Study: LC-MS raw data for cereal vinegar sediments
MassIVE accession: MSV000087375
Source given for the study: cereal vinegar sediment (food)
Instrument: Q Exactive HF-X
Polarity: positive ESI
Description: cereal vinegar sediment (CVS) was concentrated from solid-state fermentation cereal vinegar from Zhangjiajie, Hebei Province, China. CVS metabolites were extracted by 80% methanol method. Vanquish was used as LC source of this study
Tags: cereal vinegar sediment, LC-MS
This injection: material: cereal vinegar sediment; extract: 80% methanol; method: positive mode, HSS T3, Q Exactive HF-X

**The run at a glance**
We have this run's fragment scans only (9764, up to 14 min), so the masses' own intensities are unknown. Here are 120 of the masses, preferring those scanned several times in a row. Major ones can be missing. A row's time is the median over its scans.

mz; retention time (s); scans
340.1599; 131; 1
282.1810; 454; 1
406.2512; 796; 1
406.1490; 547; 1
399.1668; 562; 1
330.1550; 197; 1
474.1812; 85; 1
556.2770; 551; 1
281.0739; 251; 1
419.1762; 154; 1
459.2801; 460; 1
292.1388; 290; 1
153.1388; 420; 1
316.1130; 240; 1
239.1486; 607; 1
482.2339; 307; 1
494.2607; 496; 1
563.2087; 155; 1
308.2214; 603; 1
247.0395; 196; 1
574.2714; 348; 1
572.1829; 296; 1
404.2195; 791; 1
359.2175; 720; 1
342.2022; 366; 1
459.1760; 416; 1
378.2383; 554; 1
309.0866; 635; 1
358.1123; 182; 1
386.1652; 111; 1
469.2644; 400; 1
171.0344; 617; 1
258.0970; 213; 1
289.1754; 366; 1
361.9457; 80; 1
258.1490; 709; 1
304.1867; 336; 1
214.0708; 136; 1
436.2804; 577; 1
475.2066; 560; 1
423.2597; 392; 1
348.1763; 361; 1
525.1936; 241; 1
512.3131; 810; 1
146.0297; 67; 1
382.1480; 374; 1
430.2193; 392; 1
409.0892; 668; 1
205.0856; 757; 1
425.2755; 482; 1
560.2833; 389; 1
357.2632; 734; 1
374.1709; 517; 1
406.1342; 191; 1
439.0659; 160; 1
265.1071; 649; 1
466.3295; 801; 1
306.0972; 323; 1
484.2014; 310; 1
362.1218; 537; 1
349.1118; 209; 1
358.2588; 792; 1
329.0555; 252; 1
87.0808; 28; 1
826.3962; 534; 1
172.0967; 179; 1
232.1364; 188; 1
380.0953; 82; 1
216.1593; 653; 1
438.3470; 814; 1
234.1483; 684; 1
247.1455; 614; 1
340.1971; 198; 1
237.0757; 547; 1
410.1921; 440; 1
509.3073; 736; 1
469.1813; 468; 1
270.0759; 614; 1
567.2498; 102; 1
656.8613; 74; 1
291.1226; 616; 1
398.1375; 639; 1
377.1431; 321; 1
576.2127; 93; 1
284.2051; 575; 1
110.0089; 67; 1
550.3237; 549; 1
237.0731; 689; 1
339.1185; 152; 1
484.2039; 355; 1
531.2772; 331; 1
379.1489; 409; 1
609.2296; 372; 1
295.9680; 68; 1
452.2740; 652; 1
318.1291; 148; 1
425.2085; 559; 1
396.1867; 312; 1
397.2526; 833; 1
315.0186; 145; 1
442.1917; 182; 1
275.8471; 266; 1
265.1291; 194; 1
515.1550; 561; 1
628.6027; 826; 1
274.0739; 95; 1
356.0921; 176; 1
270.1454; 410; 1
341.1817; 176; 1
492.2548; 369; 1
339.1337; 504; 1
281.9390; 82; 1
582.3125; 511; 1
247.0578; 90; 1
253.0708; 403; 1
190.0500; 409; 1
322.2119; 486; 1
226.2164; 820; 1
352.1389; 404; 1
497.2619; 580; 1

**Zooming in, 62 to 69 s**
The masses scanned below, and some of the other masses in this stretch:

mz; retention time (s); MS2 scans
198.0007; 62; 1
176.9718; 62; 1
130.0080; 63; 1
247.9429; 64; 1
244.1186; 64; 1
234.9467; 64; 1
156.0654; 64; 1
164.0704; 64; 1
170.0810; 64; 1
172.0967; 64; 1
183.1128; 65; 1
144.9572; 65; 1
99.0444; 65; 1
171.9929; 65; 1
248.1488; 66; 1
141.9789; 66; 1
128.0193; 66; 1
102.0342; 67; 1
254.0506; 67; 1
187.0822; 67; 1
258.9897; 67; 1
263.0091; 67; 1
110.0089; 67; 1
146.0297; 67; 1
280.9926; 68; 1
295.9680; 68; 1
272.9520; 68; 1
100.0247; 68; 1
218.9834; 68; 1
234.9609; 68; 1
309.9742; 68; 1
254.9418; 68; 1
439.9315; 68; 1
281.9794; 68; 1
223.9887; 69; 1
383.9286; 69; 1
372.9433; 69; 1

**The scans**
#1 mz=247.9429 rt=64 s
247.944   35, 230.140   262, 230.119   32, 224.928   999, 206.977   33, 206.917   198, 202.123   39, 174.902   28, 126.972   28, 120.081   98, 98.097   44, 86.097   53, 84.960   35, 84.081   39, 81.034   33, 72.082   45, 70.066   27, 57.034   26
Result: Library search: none. No confident formula.

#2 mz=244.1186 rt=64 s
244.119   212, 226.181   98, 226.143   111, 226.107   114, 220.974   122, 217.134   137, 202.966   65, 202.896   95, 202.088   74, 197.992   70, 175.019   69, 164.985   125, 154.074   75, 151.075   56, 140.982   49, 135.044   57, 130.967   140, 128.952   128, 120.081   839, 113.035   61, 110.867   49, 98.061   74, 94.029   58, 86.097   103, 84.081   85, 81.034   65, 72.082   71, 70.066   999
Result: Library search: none. Candidate ion formulas, none certain: C11H18NO5+, score 0.49. Low-mass fragments fit 120.081 C8H10N+, 98.061 C5H8NO+, 94.029 C5H4NO+, 86.097 C5H12N+, 84.081 C5H10N+, 81.034 C5H5O+, 70.066 C4H8N+. Commonly read as 120.081 (phenylalanine immonium), 70.066 (proline immonium), though other structures fit.

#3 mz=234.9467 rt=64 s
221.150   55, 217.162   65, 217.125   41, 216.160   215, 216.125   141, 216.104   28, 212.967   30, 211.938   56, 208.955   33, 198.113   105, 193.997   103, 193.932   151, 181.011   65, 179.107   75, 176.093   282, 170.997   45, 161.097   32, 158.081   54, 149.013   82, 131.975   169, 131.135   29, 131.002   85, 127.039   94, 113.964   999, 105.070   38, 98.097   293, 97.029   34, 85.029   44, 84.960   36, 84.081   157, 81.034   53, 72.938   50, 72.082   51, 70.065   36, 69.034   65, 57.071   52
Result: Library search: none. No confident formula.

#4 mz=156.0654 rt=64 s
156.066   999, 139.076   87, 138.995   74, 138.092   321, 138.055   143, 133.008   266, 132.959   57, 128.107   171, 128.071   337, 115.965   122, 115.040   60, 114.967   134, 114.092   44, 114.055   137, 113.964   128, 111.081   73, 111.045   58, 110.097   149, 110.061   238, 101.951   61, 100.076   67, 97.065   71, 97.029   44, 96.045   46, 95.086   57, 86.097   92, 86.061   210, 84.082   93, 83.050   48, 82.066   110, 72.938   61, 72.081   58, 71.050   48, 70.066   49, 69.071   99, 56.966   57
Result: Ion C7H10NO3+, likely [M+H]+ of C7H9NO3; structure open.

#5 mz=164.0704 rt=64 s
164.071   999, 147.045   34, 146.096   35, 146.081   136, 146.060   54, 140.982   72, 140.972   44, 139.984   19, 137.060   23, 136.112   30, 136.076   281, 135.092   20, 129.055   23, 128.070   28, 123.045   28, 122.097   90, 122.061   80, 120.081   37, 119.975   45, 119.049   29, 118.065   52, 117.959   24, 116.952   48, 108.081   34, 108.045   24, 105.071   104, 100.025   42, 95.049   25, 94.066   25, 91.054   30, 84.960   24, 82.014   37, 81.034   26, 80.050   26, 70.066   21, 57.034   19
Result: Ion C9H10NO2+, likely [M+H]+ of C9H9NO2; structure open. (p = 0.70).
Annotated peaks: 57.034 C3H5O+ | 80.050 C5H6N+ | 81.034 C5H5O+ | 91.054 C7H7+ | 94.066 C6H8N+ | 95.049 C6H7O+ | 105.071 C8H9+ | 108.045 C6H6NO+ | 108.081 C7H10N+ | 118.065 C8H8N+ | 119.049 C8H7O+ | 120.081 C8H10N+ | 122.061 C7H8NO+ | 123.045 C7H7O2+ | 136.076 C8H10NO+ | 137.060 C8H9O2+ | 146.060 C9H8NO+ | 147.045 C9H7O2+ | 164.071 C9H10NO2+ precursor

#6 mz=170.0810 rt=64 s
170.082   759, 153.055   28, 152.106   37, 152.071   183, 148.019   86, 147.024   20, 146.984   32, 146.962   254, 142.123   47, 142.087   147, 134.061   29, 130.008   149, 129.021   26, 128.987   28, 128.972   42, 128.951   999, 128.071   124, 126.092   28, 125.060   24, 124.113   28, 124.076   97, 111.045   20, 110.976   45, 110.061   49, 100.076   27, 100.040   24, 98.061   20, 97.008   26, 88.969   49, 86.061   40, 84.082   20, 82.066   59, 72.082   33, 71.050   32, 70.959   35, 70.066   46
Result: Best ion formula, uncertain: C8H12NO3+.

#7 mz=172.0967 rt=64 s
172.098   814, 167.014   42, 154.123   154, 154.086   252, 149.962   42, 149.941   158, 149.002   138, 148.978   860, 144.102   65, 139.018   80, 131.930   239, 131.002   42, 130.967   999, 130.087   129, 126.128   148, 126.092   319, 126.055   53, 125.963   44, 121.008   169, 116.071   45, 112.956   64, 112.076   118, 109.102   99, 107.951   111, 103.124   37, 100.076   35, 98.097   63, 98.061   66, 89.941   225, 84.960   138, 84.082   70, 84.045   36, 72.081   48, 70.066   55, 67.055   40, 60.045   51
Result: Ion C8H14NO3+, likely [M+H]+ of C8H13NO3; structure open. Some main peaks are unassigned, so the spectrum may be mixed.

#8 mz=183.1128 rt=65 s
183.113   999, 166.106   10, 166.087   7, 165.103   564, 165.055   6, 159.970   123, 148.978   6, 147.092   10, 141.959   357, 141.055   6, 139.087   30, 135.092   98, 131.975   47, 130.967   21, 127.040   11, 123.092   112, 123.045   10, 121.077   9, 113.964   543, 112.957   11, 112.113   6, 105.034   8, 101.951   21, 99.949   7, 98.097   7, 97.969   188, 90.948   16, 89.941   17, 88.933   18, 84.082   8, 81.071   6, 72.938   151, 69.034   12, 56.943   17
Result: Best ion formula, uncertain: C9H15N2O2+.

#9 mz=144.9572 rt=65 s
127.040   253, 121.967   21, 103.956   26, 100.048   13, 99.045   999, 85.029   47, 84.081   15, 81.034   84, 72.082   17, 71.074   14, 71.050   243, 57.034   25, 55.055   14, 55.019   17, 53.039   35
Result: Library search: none. No confident formula.

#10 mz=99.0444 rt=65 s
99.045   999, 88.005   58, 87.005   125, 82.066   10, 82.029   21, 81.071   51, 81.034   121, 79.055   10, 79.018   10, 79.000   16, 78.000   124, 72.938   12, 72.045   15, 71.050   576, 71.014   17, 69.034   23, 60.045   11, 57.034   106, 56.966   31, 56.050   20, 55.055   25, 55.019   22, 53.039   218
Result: Best ion formula, uncertain: C5H7O2+. (p = 0.64).
Structure candidates, most likely first: 4-methylfuran-3-one, CC1=COCC1=O as [M+H]+: 0.06 | Levulinic acid, CC(=O)CCC(=O)O as [M+H-H2O]+: 0.04 | not listed: 0.90
Annotated peaks: 53.039 C4H5+ | 55.055 C4H7+ | 57.034 C3H5O+ | 71.050 C4H7O+ | 81.034 C5H5O+ | 99.045 C5H7O2+ precursor

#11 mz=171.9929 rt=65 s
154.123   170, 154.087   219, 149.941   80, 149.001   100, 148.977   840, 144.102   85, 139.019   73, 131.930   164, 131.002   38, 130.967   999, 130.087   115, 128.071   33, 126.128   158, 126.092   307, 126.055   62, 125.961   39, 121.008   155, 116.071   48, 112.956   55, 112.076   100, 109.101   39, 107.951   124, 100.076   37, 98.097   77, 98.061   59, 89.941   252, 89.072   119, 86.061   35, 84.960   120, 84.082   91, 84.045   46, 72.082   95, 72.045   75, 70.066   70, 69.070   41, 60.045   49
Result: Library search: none. No confident formula.

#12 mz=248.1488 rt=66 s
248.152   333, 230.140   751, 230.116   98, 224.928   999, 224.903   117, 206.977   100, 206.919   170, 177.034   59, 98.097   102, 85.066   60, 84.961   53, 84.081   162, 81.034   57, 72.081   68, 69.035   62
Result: Best ion formula, uncertain: C11H22NO5+. This ion alone may not settle the call.

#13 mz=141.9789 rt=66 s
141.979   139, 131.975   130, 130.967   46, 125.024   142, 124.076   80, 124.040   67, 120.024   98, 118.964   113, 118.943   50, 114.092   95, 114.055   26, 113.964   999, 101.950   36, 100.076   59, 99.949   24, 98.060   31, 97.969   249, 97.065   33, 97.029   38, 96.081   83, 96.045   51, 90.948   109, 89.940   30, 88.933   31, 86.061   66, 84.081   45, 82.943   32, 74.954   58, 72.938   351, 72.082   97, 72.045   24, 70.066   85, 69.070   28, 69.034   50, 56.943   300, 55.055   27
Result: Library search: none. No confident formula.

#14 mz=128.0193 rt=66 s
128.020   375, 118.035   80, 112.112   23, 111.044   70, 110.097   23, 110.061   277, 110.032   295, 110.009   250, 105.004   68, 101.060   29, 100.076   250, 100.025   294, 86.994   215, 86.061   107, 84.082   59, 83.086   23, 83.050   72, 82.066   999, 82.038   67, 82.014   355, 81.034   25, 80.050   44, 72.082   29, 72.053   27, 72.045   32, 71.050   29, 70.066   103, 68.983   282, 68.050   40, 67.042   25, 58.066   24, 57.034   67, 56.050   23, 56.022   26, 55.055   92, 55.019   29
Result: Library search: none. No confident formula. Mass differences fit H2O to 110.009, CO to 100.025, CH2O2 to 82.014.

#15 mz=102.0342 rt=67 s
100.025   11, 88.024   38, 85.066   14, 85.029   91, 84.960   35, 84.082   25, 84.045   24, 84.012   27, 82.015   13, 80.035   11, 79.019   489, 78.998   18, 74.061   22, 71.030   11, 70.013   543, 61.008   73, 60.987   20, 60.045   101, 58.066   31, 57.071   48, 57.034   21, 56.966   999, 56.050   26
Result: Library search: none. No confident formula.

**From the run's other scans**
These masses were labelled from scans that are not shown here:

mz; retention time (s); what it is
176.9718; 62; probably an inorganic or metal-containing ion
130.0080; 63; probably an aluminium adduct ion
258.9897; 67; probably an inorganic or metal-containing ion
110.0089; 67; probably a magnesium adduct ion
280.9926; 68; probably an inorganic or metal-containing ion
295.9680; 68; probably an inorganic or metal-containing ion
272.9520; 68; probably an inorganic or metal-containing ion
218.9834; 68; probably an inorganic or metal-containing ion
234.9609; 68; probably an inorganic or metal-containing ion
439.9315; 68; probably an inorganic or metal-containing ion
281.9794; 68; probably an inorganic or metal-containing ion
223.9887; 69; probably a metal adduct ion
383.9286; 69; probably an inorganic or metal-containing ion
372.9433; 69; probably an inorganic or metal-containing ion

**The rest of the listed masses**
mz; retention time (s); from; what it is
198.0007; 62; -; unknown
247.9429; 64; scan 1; unknown
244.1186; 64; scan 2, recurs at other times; unknown (perhaps background, or a peak's tail)
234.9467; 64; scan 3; unknown
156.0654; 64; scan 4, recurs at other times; probably C7H9NO3 [M+H]+ (perhaps background, or a peak's tail)
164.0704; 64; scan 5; probably C9H9NO2 [M+H]+
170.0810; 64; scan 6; tentatively C8H12NO3+
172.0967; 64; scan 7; probably C8H13NO3 [M+H]+ (the spectrum may be mixed)
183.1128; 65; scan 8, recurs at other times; tentatively C9H15N2O2+ (perhaps background, or a peak's tail)
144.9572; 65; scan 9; unknown
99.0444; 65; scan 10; tentatively C5H7O2+
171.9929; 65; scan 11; unknown
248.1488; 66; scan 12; tentatively C11H22NO5+
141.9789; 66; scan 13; unknown
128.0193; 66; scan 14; unknown
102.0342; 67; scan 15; unknown
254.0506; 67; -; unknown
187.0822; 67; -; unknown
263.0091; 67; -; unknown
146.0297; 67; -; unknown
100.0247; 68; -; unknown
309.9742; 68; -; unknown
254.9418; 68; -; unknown